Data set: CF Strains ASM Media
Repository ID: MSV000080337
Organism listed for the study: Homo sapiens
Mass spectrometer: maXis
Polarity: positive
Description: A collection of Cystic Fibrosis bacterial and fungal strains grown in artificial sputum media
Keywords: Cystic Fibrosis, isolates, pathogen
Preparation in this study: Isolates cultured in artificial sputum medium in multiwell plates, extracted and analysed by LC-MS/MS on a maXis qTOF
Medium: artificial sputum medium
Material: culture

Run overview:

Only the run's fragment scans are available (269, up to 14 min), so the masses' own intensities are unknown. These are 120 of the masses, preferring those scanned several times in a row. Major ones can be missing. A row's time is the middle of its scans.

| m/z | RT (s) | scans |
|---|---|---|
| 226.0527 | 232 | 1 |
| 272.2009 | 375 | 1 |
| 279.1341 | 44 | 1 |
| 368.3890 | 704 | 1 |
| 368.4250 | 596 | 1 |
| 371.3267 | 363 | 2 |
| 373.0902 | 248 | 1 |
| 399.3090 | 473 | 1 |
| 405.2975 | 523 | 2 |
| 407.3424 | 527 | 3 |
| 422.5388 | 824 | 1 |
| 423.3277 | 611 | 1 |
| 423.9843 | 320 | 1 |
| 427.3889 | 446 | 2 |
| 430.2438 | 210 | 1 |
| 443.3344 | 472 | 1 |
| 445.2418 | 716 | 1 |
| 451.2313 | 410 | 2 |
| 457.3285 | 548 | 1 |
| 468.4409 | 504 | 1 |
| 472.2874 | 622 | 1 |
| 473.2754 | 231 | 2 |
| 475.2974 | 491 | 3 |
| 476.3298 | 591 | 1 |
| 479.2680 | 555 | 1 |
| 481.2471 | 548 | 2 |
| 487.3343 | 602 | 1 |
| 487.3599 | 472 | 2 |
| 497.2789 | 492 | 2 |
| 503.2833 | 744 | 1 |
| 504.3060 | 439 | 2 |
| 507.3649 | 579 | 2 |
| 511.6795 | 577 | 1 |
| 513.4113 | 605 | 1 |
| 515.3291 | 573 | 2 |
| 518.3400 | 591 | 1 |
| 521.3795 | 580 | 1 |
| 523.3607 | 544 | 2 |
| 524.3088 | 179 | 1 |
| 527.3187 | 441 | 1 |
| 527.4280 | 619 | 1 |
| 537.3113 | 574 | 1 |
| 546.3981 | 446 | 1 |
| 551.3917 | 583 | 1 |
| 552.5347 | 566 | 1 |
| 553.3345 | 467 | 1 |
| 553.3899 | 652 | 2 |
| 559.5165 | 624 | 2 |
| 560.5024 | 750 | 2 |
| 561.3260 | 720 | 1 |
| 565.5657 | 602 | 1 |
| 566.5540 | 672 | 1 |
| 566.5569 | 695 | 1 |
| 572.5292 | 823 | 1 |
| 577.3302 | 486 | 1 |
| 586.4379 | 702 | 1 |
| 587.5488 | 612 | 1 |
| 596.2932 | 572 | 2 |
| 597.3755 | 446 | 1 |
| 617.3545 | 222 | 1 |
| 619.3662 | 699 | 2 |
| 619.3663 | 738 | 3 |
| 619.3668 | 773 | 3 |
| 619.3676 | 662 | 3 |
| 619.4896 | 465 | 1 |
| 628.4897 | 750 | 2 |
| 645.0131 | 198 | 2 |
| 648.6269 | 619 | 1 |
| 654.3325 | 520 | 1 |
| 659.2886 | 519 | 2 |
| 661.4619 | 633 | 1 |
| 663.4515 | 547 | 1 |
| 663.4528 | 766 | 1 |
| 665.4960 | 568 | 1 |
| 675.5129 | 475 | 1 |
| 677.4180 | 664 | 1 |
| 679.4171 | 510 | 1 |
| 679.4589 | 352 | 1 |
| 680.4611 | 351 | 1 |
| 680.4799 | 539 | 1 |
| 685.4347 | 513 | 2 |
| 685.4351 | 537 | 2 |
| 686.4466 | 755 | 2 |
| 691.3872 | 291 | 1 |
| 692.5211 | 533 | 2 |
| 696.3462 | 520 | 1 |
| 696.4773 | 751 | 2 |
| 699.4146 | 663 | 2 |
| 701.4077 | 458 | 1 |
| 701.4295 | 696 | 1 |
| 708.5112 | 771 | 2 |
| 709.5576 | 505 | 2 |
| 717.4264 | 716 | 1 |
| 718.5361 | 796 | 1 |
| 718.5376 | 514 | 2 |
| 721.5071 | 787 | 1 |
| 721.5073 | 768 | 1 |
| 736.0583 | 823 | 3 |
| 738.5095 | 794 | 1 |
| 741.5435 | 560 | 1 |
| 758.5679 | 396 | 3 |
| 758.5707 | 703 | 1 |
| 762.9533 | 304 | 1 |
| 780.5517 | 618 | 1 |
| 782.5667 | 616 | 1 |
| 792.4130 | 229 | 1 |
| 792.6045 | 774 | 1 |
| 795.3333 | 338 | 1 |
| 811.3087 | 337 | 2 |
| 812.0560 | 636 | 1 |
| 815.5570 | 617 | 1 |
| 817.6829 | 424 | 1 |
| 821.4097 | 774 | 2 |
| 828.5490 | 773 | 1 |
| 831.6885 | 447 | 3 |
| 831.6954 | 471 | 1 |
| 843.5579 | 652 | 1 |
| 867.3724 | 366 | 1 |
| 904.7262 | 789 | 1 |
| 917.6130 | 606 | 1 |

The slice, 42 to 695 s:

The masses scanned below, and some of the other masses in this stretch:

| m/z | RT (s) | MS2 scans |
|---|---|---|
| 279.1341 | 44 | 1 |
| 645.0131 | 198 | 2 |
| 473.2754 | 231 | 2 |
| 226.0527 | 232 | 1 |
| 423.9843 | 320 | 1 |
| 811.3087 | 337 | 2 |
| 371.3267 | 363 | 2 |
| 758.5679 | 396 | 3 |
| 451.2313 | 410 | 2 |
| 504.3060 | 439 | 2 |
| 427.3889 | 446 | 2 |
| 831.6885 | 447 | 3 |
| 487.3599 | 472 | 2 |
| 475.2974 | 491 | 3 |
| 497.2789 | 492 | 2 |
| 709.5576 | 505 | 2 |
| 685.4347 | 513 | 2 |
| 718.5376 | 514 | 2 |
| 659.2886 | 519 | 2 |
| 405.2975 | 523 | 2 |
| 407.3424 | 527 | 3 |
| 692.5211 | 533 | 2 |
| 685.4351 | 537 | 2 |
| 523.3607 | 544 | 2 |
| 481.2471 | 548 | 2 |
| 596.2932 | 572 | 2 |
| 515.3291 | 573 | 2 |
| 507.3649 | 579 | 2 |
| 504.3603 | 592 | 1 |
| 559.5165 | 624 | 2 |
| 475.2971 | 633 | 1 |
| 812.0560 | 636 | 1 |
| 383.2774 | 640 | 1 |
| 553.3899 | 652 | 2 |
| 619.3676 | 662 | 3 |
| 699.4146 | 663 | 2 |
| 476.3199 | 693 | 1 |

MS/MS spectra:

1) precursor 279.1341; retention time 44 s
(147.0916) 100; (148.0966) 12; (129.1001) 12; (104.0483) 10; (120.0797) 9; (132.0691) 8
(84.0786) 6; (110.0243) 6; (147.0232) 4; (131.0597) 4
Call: Likely alpha-ribazole, Cc1cc2ncn(C3OC(CO)C(O)C3O)c2cc1C (C14H18N2O4, [M+H]+). Likely class: Nucleoside and nucleotide analogues.
Structure candidates for C14H18N2O4 [M+H]+, most likely first:
alpha-ribazole, Cc1cc2ncn(C3OC(CO)C(O)C3O)c2cc1C: 80%
other: 20%
Peak formulas, by exact mass:
m/z 104.0483 C7H6N+
m/z 110.0243 C5H4NO2+
m/z 120.0797 C8H10N+
m/z 147.0916 C9H11N2+ from *n1cnc2cc(C)c(C)cc21

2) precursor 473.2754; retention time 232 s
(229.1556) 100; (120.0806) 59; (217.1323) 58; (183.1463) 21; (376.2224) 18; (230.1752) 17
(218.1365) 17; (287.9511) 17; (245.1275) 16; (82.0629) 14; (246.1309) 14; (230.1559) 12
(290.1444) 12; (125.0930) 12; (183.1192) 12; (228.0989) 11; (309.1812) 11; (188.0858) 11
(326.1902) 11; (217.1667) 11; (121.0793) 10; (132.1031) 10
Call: Best ion formula, uncertain: C25H37N4O5+.
Peak formulas, by exact mass:
m/z 120.0806 C8H10N+
m/z 132.1031 C6H14NO2+
m/z 217.1323 C13H17N2O+
m/z 217.1667 C9H21N4O2+
m/z 228.0989 C9H14N3O4+
m/z 229.1556 C11H21N2O3+
m/z 230.1559 C15H20NO+
m/z 230.1752 C12H24NO3+
m/z 245.1275 C14H17N2O2+
m/z 309.1812 C16H25N2O4+
m/z 326.1902 C24H24N+
m/z 376.2224 C20H30N3O4+

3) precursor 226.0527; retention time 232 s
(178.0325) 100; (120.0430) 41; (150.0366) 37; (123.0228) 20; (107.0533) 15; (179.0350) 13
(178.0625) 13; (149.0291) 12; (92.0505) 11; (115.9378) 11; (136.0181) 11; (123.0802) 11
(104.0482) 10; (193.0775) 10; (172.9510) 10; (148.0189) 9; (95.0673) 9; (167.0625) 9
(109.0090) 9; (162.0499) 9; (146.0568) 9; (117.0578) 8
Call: Ion C10H12NO3S+, likely [M+H]+ of C10H11NO3S; structure open.
Peak formulas, by exact mass:
m/z 92.0505 C6H6N+
m/z 104.0482 C7H6N+
m/z 123.0802 C8H11O+
m/z 150.0366 C8H8NS+
m/z 178.0325 C9H8NOS+

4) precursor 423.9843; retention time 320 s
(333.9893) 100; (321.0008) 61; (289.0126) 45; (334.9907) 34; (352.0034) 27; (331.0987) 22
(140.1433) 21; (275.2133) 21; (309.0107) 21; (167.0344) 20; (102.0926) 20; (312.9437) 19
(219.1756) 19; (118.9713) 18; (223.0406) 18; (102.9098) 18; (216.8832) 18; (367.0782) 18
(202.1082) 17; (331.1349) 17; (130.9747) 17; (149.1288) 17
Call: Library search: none. No formula scored well. Low-mass fragments fit 140.1433 C9H18N+, 102.0926 C5H12NO+.

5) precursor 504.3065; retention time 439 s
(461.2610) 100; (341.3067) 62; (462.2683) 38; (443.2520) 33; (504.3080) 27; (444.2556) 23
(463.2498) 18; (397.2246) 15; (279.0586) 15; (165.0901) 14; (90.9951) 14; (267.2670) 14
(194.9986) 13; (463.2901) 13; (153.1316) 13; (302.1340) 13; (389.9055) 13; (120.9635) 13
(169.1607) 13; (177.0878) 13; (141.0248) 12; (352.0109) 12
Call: Probably LPE 18:0, C23H48NO7P, as [M+Na]+.
Peak formulas, by exact mass:
m/z 165.0901 C10H13O2+
m/z 267.2670 C18H35O+
m/z 279.0586 C8H17NaO7P+
m/z 341.3067 C21H41O3+
m/z 443.2520 C21H41NaO6P+
m/z 461.2610 C21H43NaO7P+
m/z 504.3080 precursor

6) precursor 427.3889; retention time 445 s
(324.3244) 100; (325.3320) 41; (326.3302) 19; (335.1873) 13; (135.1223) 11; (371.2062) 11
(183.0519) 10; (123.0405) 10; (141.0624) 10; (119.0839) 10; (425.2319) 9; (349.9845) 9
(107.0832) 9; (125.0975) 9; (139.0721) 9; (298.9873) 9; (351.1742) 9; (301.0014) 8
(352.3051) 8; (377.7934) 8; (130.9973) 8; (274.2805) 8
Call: Best ion formula, uncertain: C25H51N2O3+.
Structure candidates for C25H50N2O3 [M+H]+, most likely first:
carboxymethyl-dimethyl-[3-(octadecanoylamino)propyl]azanium, CCCCCCCCCCCCCCCCCC(=O)NCCC[N+](C)(C)CC(=O)[O-]: 38%
CC(C)CCCCCCCCCCCCCCC(=O)NCCC[N+](C)(C)CC(=O)[O-]: 4%
other: 58%
Peak formulas, by exact mass:
m/z 125.0975 C8H13O+
m/z 324.3244 C21H42NO+

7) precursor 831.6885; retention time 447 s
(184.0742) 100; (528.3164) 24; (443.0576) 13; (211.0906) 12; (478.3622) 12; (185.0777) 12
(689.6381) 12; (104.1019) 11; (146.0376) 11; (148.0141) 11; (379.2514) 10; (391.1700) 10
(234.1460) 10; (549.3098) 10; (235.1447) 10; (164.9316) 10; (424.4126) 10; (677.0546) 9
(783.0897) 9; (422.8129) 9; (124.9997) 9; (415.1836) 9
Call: Best ion formula, uncertain: C47H96N2O7P+. This scan alone may not settle the call.
Peak formulas, by exact mass:
m/z 124.9997 C2H6O4P+
m/z 424.4126 C27H54NO2+

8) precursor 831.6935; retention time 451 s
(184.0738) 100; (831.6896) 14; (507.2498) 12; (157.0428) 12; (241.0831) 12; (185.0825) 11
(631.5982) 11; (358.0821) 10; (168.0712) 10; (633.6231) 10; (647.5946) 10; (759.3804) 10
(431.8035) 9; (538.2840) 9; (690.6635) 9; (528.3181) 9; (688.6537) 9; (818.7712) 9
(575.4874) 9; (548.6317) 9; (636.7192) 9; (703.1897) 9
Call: Tentatively the lipid SM 42:0;O4 (C47H97N2O8P, [M+H-H2O]+).
Peak formulas, by exact mass:
m/z 184.0738 C5H15NO4P+
m/z 831.6896 precursor

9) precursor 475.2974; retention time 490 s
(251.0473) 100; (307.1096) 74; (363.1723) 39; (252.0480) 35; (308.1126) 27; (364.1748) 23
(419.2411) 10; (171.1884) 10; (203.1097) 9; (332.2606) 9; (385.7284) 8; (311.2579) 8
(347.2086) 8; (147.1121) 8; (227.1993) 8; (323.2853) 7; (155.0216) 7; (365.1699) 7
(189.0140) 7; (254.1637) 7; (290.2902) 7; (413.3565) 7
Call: Best ion formula, uncertain: C28H44O4P+. Likely class: Organic phosphoric acids and derivatives.
Structure candidates for C28H43O4P [M+H]+, most likely first:
CC(C)(C)CC(C)(C)c1ccc(OP(=O)(O)Oc2ccc(C(C)(C)CC(C)(C)C)cc2)cc1: 20%
bis(4-tert-butylphenyl) 2-ethylhexyl phosphate, CCCCC(CC)COP(=O)(Oc1ccc(C(C)(C)C)cc1)Oc1ccc(C(C)(C)C)cc1: 16%
bis(2,4-ditert-butylphenyl) hydrogen phosphate, CC(C)(C)c1ccc(OP(=O)(O)Oc2ccc(C(C)(C)C)cc2C(C)(C)C)c(C(C)(C)C)c1: 7%
other: 57%
Peak formulas, by exact mass:
m/z 307.1096 C16H20O4P+
m/z 363.1723 C20H28O4P+

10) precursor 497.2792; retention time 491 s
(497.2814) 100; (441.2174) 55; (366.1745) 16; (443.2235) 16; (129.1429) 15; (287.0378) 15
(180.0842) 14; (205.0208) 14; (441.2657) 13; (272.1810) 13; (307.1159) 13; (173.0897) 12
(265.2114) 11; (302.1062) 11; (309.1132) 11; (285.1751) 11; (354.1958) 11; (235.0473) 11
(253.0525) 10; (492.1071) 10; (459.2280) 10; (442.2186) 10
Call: Best ion formula, uncertain: C28H43NaO4P+. Another ion of the same compound would help confirm this.

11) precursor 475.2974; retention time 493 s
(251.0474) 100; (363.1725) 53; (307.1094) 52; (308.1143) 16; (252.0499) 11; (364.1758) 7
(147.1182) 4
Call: Ion C28H44O4P+, likely [M+H]+ of C28H43O4P; structure open. Likely class: Organic phosphoric acids and derivatives.
Peak formulas, by exact mass:
m/z 147.1182 C11H15+
m/z 307.1094 C16H20O4P+
m/z 363.1725 C20H28O4P+

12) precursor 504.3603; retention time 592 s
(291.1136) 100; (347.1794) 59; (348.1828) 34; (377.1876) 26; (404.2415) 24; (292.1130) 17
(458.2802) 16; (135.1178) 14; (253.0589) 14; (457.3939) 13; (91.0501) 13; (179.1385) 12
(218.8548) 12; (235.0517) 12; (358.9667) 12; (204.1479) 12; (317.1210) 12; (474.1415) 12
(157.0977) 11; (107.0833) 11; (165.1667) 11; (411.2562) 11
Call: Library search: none. No formula scored well. Low-mass fragments fit 135.1178 C10H15+.

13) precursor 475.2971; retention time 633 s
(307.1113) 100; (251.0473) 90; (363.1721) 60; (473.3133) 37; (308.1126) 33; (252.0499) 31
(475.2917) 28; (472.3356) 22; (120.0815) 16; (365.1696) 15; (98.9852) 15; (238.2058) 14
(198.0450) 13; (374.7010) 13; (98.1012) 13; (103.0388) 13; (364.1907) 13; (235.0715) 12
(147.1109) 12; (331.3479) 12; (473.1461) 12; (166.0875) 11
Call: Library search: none. No formula scored well. Low-mass fragments fit 120.0815 C8H10N+, 103.0388 C4H7O3+. Often a marker: 120.0815 (phenylalanine immonium); isomers are possible.

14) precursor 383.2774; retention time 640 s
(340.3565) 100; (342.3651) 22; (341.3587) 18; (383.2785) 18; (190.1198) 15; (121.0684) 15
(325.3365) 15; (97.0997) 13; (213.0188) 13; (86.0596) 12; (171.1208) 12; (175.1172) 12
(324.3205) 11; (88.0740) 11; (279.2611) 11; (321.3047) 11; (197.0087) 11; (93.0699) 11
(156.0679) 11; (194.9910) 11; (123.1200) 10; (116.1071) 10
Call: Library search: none. No formula scored well. Low-mass fragments fit 93.0699 C7H9+, 86.0596 C4H8NO+.

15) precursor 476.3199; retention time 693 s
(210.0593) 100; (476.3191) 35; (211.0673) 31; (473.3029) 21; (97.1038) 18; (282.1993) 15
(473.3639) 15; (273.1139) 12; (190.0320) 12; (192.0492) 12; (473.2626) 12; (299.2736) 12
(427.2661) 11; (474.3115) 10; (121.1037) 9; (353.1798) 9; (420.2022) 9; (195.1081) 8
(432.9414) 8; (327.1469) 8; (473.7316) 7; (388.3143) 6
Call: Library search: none. Candidate ion formulas, none certain: C28H46NO3S+ 0.11.

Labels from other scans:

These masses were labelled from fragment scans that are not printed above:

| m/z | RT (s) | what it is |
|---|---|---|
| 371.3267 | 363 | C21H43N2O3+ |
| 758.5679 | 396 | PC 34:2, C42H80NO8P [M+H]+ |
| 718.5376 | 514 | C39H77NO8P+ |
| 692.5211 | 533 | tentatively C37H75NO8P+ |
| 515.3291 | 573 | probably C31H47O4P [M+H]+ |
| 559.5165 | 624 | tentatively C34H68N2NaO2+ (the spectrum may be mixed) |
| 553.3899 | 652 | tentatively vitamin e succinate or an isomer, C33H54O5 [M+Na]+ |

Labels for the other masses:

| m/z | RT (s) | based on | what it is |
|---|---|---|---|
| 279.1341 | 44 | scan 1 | likely alpha-ribazole, C14H18N2O4 [M+H]+ |
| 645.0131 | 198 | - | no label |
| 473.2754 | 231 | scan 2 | tentatively C25H37N4O5+ |
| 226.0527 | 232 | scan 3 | probably C10H11NO3S [M+H]+ |
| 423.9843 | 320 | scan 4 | no label |
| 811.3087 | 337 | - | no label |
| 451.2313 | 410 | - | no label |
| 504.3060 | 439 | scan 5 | likely LPE 18:0, C23H48NO7P [M+Na]+ |
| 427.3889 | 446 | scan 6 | tentatively C25H51N2O3+ |
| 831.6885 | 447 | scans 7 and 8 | tentatively SM 42:0;O4, C47H97N2O8P [M+H-H2O]+ |
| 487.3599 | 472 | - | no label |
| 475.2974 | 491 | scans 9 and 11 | probably C28H43O4P [M+H]+ |
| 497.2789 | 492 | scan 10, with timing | probably [M+Na]+ of the molecule that gives 475.2974 (C28H43O4P) |
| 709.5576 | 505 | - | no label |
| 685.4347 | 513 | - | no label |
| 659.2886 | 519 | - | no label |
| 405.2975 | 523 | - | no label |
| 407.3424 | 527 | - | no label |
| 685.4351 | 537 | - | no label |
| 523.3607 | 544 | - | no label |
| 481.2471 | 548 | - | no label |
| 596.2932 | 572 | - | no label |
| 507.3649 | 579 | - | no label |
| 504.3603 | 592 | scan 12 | no label |
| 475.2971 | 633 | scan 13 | no label |
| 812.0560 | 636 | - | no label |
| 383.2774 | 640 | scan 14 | no label |
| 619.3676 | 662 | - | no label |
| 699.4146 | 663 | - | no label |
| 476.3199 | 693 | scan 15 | no label |

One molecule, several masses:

- At 491 s, 2 masses probably come from one molecule, C28H43O4P: 475.2974 [M+H]+ and 497.2789 [M+Na]+.